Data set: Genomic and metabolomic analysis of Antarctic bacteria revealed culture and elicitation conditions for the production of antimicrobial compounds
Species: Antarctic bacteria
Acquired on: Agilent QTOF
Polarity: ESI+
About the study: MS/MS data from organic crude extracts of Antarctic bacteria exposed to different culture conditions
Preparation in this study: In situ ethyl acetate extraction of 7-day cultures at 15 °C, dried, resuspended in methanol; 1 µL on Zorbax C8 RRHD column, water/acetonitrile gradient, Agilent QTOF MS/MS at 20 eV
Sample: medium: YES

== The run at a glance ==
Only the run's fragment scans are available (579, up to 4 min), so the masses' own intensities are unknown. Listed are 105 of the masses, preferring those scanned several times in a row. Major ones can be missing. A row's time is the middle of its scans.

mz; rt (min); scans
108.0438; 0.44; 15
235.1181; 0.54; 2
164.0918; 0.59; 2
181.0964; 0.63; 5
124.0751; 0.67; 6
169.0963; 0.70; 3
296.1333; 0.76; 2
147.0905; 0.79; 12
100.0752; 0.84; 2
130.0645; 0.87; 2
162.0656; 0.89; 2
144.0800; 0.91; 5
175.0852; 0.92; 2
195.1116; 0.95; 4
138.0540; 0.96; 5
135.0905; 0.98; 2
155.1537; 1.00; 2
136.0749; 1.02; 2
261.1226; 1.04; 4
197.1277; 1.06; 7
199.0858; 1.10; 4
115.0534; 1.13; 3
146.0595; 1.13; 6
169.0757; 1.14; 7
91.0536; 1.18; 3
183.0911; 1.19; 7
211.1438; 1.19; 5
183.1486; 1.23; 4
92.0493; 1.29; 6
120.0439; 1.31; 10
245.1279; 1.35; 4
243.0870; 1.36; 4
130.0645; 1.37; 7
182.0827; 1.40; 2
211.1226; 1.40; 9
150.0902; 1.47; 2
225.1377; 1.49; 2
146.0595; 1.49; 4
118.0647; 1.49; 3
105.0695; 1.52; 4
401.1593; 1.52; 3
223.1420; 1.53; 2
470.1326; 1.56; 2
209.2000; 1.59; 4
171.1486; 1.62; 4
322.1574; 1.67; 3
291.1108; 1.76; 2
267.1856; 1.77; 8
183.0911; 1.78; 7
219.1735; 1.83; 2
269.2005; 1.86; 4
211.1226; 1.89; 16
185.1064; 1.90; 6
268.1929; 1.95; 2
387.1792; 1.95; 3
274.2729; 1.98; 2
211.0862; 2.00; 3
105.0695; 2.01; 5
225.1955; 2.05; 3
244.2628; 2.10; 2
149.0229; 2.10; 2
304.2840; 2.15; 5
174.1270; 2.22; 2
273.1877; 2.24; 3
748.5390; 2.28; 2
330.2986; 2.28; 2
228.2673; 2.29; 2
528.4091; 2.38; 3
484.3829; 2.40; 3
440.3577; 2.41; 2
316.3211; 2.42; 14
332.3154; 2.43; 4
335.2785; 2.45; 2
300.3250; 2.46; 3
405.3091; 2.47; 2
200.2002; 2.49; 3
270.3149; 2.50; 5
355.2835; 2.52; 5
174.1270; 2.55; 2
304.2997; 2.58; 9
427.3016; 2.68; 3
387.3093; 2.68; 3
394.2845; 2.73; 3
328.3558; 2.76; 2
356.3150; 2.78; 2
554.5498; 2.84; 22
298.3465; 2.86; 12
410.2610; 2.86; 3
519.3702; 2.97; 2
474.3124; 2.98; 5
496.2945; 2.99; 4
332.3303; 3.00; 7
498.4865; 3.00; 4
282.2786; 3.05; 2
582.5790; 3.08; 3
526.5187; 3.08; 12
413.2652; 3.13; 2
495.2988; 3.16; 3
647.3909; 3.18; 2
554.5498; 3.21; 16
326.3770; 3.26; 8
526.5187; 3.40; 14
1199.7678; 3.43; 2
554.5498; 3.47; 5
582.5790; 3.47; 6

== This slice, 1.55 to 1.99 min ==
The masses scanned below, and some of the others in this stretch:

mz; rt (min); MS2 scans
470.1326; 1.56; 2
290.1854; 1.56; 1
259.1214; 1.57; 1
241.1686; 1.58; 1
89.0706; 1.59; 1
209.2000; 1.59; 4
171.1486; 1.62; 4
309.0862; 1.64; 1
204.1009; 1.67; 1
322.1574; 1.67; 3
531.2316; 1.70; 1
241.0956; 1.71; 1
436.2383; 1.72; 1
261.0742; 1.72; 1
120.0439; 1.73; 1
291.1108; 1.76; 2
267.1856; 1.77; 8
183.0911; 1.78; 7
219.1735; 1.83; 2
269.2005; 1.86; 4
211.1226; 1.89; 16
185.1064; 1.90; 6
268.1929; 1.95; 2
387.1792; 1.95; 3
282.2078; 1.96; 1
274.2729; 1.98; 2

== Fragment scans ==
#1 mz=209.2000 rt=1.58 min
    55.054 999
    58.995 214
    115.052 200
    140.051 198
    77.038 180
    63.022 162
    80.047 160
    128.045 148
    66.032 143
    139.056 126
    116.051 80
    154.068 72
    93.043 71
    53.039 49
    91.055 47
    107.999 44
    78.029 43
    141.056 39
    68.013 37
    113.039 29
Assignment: Ion formula C13H25N2+; adduct and structure open. This scan alone may not settle the call. Confidence 0.93.
Annotated peaks:
91.055 C7H7+
77.038 C6H5+
66.032 C4H4N+
63.022 C5H3+
55.054 C4H7+
53.039 C4H5+

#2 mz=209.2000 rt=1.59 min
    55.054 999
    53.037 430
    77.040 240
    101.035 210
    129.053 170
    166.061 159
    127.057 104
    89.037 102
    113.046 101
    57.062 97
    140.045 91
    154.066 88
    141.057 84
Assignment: Ion formula C13H25N2+; adduct and structure open. This scan alone may not settle the call. Confidence 0.96.
Chance of each structure for C13H24N2 [M+H]+:
N,N'-dicyclohexylmethanimidamide, C(=NC1CCCCC1)NC1CCCCC1 (0.13)
none of these (0.87)
Annotated peaks:
89.037 C7H5+
55.054 C4H7+
53.037 C4H5+

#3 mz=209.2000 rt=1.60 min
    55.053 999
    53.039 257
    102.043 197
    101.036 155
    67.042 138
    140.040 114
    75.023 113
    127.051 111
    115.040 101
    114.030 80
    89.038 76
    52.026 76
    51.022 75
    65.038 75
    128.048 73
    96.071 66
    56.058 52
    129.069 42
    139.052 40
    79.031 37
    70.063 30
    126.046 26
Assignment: Ion formula C13H25N2+; adduct and structure open. This scan alone may not settle the call. Confidence 0.96.
Chance of each structure for C13H24N2 [M+H]+:
N,N'-dicyclohexylmethanimidamide, C(=NC1CCCCC1)NC1CCCCC1 (0.13)
none of these (0.87)
Annotated peaks:
89.038 C7H5+
65.038 C5H5+
55.053 C4H7+
53.039 C4H5+
51.022 C4H3+

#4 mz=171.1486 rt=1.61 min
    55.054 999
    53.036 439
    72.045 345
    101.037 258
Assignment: Likely formula C9H18N2O ([M+H]+, ion C9H19N2O+). Confidence 0.95.
Chance of each structure for C9H18N2O [M+H]+:
1-Cyclohexyl-3-ethylurea, CCNC(=O)NC1CCCCC1 (0.29)
3-Cyclohexyl-1,1-dimethylurea, CN(C)C(=O)NC1CCCCC1 (0.03)
none of these (0.68)
Annotated peaks:
72.045 C3H6NO+ (loss of C6H13N)
55.054 C4H7+

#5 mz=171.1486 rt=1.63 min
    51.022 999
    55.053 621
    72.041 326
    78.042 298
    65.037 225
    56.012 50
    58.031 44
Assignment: Likely formula C9H18N2O ([M+H]+, ion C9H19N2O+). Confidence 0.92.
Chance of each structure for C9H18N2O [M+H]+:
3-Cyclohexyl-1,1-dimethylurea, CN(C)C(=O)NC1CCCCC1 (0.49)
none of these (0.51)
Annotated peaks:
65.037 C5H5+
56.012 C2H2NO+
55.053 C4H7+
51.022 C4H3+

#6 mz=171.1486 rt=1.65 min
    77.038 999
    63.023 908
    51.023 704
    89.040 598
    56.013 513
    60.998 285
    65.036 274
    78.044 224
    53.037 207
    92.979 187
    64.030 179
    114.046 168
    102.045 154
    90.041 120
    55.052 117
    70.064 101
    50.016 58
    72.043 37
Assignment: Ion formula probably C9H19N2O+. Confidence 0.64.
Chance of each structure for C9H18N2O [M+H]+:
O-[[(1Z)-cycloocten-1-yl]methylamino]hydroxylamine, NONCC1=CCCCCCC1 (0.12)
none of these (0.88)
Annotated peaks:
77.038 C6H5+
70.064 C4H8N+
63.023 C5H3+
56.013 C2H2NO+
53.037 C4H5+
51.023 C4H3+

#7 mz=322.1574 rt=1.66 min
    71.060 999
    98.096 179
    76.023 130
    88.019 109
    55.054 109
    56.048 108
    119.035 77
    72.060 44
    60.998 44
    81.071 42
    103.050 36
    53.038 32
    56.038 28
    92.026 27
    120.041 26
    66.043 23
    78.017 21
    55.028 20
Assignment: By mass alone: 98.096 C6H12N+, 71.060 C3H7N2+, 56.048 C3H6N+, 55.054 C4H7+. Formula candidates: C16H24N3O2S+ 0.32.

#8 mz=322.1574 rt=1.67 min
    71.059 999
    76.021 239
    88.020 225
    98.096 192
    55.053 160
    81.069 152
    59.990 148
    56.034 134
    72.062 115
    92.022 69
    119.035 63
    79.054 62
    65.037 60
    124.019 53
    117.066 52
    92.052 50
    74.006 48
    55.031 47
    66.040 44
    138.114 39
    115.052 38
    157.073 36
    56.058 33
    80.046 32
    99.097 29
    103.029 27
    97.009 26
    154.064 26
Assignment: By mass alone: 98.096 C6H12N+, 79.054 C6H7+, 71.059 C3H7N2+, 55.053 C4H7+. Formula candidates: C16H24N3O2S+ 0.23.

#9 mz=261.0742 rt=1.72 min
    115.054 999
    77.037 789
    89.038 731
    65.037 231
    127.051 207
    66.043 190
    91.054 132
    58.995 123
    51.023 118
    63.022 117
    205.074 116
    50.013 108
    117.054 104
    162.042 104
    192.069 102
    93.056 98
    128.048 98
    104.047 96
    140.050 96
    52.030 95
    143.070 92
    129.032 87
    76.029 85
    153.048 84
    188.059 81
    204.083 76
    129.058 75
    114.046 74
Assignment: Ion formula probably C14H13O5+. Confidence 0.55.
Annotated peaks:
129.032 C9H5O+
115.054 C9H7+
91.054 C7H7+
89.038 C7H5+
77.037 C6H5+
65.037 C5H5+
63.022 C5H3+
51.023 C4H3+

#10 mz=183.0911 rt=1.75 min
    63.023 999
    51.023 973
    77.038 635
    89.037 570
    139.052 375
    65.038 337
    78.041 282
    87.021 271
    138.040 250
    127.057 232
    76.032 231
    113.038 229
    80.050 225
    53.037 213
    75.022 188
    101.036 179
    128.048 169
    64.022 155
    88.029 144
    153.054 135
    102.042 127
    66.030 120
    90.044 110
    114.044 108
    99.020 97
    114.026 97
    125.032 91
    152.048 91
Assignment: Likely formula C12H10N2 ([M+H]+, ion C12H11N2+). Confidence 0.97.
Chance of each structure for C12H10N2 [M+H]+:
5,10-dihydrophenazine, c1ccc2c(c1)Nc1ccccc1N2 (0.07)
9H-carbazol-3-amine, Nc1ccc2[nH]c3ccccc3c2c1 (0.05)
none of these (0.88)
Annotated peaks:
152.048 C11H6N+ (loss of CH5N)
128.048 C9H6N+ (loss of C3H5N)
113.038 C9H5+ (loss of C3H6N2)
89.037 C7H5+ (loss of C5H6N2)
80.050 C5H6N+
77.038 C6H5+
65.038 C5H5+
63.023 C5H3+
51.023 C4H3+

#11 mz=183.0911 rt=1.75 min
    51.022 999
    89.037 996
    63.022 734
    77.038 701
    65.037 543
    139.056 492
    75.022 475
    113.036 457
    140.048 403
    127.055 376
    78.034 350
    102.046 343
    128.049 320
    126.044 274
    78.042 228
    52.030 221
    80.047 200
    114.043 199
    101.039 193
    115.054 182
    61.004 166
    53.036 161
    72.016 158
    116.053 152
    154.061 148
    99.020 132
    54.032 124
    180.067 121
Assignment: Likely formula C12H10N2 ([M+H]+, ion C12H11N2+). Confidence 0.96.
Annotated peaks:
140.048 C10H6N+ (loss of C2H5N)
128.049 C9H6N+ (loss of C3H5N)
127.055 C10H7+ (loss of C2H4N2)
115.054 C9H7+ (loss of C3H4N2)
101.039 C8H5+ (loss of C4H6N2)
89.037 C7H5+ (loss of C5H6N2)
78.034 C5H4N+
77.038 C6H5+
65.037 C5H5+
63.022 C5H3+
51.022 C4H3+

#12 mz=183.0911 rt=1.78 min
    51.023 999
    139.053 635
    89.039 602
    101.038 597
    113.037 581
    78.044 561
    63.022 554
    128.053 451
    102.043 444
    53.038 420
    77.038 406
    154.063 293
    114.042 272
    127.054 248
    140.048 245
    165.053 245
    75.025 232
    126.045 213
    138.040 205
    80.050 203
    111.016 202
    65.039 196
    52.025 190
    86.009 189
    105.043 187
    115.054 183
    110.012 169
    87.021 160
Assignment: Likely formula C12H10N2 ([M+H]+, ion C12H11N2+). Confidence 0.97.
Chance of each structure for C12H10N2 [M+H]+:
5,10-dihydrophenazine, c1ccc2c(c1)Nc1ccccc1N2 (0.07)
9H-carbazol-3-amine, Nc1ccc2[nH]c3ccccc3c2c1 (0.05)
none of these (0.88)
Annotated peaks:
140.048 C10H6N+ (loss of C2H5N)
139.053 C11H7+ (loss of CH4N2)
127.054 C10H7+ (loss of C2H4N2)
115.054 C9H7+ (loss of C3H4N2)
113.037 C9H5+ (loss of C3H6N2)
105.043 C6H5N2+ (loss of C6H6)
101.038 C8H5+ (loss of C4H6N2)
89.039 C7H5+ (loss of C5H6N2)
80.050 C5H6N+
77.038 C6H5+
65.039 C5H5+
63.022 C5H3+
53.038 C4H5+
51.023 C4H3+

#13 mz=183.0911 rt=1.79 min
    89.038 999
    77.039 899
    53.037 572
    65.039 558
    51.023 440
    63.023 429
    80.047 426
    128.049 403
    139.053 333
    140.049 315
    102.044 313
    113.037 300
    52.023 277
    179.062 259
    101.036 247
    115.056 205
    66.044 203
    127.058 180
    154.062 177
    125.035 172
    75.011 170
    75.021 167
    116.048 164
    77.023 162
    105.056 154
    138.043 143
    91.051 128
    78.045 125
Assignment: Likely formula C12H10N2 ([M+H]+, ion C12H11N2+). Confidence 0.94.
Chance of each structure for C12H10N2 [M+H]+:
5,10-dihydrophenazine, c1ccc2c(c1)Nc1ccccc1N2 (0.07)
9H-carbazol-3-amine, Nc1ccc2[nH]c3ccccc3c2c1 (0.05)
none of these (0.88)
Annotated peaks:
140.049 C10H6N+ (loss of C2H5N)
139.053 C11H7+ (loss of CH4N2)
128.049 C9H6N+ (loss of C3H5N)
116.048 C8H6N+ (loss of C4H5N)
113.037 C9H5+ (loss of C3H6N2)
89.038 C7H5+ (loss of C5H6N2)
77.039 C6H5+
65.039 C5H5+
63.023 C5H3+
53.037 C4H5+
51.023 C4H3+

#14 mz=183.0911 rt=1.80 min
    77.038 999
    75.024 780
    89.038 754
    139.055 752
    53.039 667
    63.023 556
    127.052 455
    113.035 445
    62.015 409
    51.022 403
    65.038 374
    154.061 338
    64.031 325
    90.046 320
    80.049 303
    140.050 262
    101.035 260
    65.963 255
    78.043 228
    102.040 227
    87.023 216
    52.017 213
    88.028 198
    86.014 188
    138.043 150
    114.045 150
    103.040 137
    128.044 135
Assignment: Likely formula C12H10N2 ([M+H]+, ion C12H11N2+). Confidence 0.95.
Chance of each structure for C12H10N2 [M+H]+:
5,10-dihydrophenazine, c1ccc2c(c1)Nc1ccccc1N2 (0.22)
none of these (0.78)
Annotated peaks:
140.050 C10H6N+ (loss of C2H5N)
139.055 C11H7+ (loss of CH4N2)
127.052 C10H7+ (loss of C2H4N2)
89.038 C7H5+ (loss of C5H6N2)
80.049 C5H6N+
77.038 C6H5+
65.038 C5H5+
63.023 C5H3+
53.039 C4H5+
52.017 C3H2N+
51.022 C4H3+

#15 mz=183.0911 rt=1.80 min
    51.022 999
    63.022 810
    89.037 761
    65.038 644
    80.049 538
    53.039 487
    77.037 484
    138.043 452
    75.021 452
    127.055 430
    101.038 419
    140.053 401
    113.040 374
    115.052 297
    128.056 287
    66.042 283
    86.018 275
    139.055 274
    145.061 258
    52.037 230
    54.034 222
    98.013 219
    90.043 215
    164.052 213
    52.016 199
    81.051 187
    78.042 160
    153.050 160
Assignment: Likely formula C12H10N2 ([M+H]+, ion C12H11N2+). Confidence 0.94.
Chance of each structure for C12H10N2 [M+H]+:
5,10-dihydrophenazine, c1ccc2c(c1)Nc1ccccc1N2 (0.22)
none of these (0.78)
Annotated peaks:
139.055 C11H7+ (loss of CH4N2)
127.055 C10H7+ (loss of C2H4N2)
113.040 C9H5+ (loss of C3H6N2)
101.038 C8H5+ (loss of C4H6N2)
80.049 C5H6N+
77.037 C6H5+
65.038 C5H5+
63.022 C5H3+
54.034 C3H4N+
53.039 C4H5+
51.022 C4H3+

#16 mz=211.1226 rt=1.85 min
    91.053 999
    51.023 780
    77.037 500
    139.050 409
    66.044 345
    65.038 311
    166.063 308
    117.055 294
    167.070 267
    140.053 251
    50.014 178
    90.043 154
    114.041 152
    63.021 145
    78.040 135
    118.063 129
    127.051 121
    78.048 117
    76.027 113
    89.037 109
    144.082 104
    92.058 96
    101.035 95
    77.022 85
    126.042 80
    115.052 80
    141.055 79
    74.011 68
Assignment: Ion formula C14H15N2+; adduct and structure open. This scan alone may not settle the call. Some main peaks are unassigned, so the spectrum may be mixed.

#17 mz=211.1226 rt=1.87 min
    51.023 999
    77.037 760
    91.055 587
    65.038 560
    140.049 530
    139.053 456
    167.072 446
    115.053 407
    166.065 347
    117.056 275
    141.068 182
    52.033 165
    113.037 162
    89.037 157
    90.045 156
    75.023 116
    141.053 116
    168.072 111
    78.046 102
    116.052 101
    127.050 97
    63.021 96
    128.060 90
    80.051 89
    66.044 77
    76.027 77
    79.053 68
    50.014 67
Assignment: Likely formula C14H14N2 ([M+H]+, ion C14H15N2+). Confidence 0.89.
Chance of each structure for C14H14N2 [M+H]+:
N,N-diphenylaziridin-1-amine, c1ccc(N(c2ccccc2)N2CC2)cc1 (0.07)
2-ethenyl-1,1-diphenylhydrazine, C=CNN(c1ccccc1)c1ccccc1 (0.05)
none of these (0.88)
Annotated peaks:
166.065 C12H8N+ (loss of C2H7N)
141.068 C11H9+ (loss of C3H6N2)
140.049 C10H6N+ (loss of C4H9N)
139.053 C11H7+ (loss of C3H8N2)
115.053 C9H7+ (loss of C5H8N2)
113.037 C9H5+ (loss of C5H10N2)
91.055 C7H7+
89.037 C7H5+
79.053 C6H7+
77.037 C6H5+
65.038 C5H5+
63.021 C5H3+
51.023 C4H3+

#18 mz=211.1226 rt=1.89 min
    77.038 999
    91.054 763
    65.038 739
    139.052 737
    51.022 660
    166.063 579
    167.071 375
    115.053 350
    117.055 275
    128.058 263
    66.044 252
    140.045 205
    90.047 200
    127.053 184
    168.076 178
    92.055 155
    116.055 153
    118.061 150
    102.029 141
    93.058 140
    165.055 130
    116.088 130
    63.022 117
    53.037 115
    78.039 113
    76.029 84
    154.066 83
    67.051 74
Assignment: Likely formula C14H14N2 ([M+H]+, ion C14H15N2+). Confidence 0.88.
Chance of each structure for C14H14N2 [M+H]+:
N,N-diphenylaziridin-1-amine, c1ccc(N(c2ccccc2)N2CC2)cc1 (0.07)
2-ethenyl-1,1-diphenylhydrazine, C=CNN(c1ccccc1)c1ccccc1 (0.05)
none of these (0.88)
Annotated peaks:
166.063 C12H8N+ (loss of C2H7N)
154.066 C11H8N+ (loss of C3H7N)
127.053 C10H7+ (loss of C4H8N2)
115.053 C9H7+ (loss of C5H8N2)
91.054 C7H7+
77.038 C6H5+
65.038 C5H5+
63.022 C5H3+
53.037 C4H5+
51.022 C4H3+

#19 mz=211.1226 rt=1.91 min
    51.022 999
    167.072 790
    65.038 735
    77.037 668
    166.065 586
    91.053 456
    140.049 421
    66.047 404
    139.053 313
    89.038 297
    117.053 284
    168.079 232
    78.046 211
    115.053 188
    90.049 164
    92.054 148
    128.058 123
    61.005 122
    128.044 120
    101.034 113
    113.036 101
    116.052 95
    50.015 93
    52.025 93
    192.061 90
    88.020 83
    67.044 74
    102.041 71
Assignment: Likely formula C14H14N2 ([M+H]+, ion C14H15N2+). Confidence 0.89.
Chance of each structure for C14H14N2 [M+H]+:
N,N-diphenylaziridin-1-amine, c1ccc(N(c2ccccc2)N2CC2)cc1 (0.07)
2-ethenyl-1,1-diphenylhydrazine, C=CNN(c1ccccc1)c1ccccc1 (0.05)
none of these (0.88)
Annotated peaks:
168.079 C12H10N+ (loss of C2H5N)
166.065 C12H8N+ (loss of C2H7N)
140.049 C10H6N+ (loss of C4H9N)
139.053 C11H7+ (loss of C3H8N2)
115.053 C9H7+ (loss of C5H8N2)
91.053 C7H7+
89.038 C7H5+
77.037 C6H5+
65.038 C5H5+
51.022 C4H3+

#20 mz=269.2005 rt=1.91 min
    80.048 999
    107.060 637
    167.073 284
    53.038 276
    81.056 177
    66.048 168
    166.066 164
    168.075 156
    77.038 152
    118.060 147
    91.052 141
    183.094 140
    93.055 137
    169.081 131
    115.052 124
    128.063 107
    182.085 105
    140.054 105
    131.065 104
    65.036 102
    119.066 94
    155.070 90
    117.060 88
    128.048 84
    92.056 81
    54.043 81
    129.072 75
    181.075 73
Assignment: Likely formula C18H24N2 ([M+H]+, ion C18H25N2+). This scan alone may not settle the call. Confidence 0.93.
Chance of each structure for C18H24N2 [M+H]+:
6PPD, CC(C)CC(C)Nc1ccc(Nc2ccccc2)cc1 (0.22)
4-N-hexan-2-yl-1-N-phenylbenzene-1,4-diamine, CCCCC(C)Nc1ccc(Nc2ccccc2)cc1 (0.11)
none of these (0.67)
Annotated peaks:
128.048 C9H6N+
107.060 C6H7N2+
80.048 C5H6N+
77.038 C6H5+
53.038 C4H5+

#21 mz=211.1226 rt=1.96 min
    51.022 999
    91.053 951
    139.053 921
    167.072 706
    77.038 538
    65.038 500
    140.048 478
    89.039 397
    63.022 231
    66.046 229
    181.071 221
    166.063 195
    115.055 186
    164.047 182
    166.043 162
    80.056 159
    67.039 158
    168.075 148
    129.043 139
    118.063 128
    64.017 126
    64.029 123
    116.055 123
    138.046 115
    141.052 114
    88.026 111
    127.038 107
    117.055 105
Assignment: Likely formula C14H14N2 ([M+H]+, ion C14H15N2+). Confidence 0.86.
Chance of each structure for C14H14N2 [M+H]+:
N,N-diphenylaziridin-1-amine, c1ccc(N(c2ccccc2)N2CC2)cc1 (0.07)
2-ethenyl-1,1-diphenylhydrazine, C=CNN(c1ccccc1)c1ccccc1 (0.05)
none of these (0.88)
Annotated peaks:
140.048 C10H6N+ (loss of C4H9N)
139.053 C11H7+ (loss of C3H8N2)
129.043 C8H5N2+ (loss of C6H10)
115.055 C9H7+ (loss of C5H8N2)
91.053 C7H7+
89.039 C7H5+
77.038 C6H5+
65.038 C5H5+
64.017 C4H2N+
63.022 C5H3+
51.022 C4H3+

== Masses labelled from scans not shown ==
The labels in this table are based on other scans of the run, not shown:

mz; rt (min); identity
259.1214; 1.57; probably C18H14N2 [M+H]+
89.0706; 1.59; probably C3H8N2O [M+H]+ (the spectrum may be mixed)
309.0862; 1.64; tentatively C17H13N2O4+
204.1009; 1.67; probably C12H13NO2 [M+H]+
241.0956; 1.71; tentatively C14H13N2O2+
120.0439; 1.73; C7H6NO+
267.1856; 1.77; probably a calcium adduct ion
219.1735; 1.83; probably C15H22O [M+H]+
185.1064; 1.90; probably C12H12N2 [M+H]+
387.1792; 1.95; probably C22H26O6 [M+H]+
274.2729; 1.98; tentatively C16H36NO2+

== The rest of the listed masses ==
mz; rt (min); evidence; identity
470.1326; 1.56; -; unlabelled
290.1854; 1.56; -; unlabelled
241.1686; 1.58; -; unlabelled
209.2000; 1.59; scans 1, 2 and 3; probably C13H25N2+
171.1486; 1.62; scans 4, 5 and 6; probably C9H18N2O [M+H]+
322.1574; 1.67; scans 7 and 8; unlabelled
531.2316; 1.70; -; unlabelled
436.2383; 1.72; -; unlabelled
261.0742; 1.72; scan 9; tentatively C14H13O5+
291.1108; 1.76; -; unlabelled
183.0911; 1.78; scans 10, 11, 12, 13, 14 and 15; probably C12H10N2 [M+H]+
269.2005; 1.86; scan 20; probably C18H24N2 [M+H]+
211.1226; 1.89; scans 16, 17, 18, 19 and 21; probably C14H14N2 [M+H]+
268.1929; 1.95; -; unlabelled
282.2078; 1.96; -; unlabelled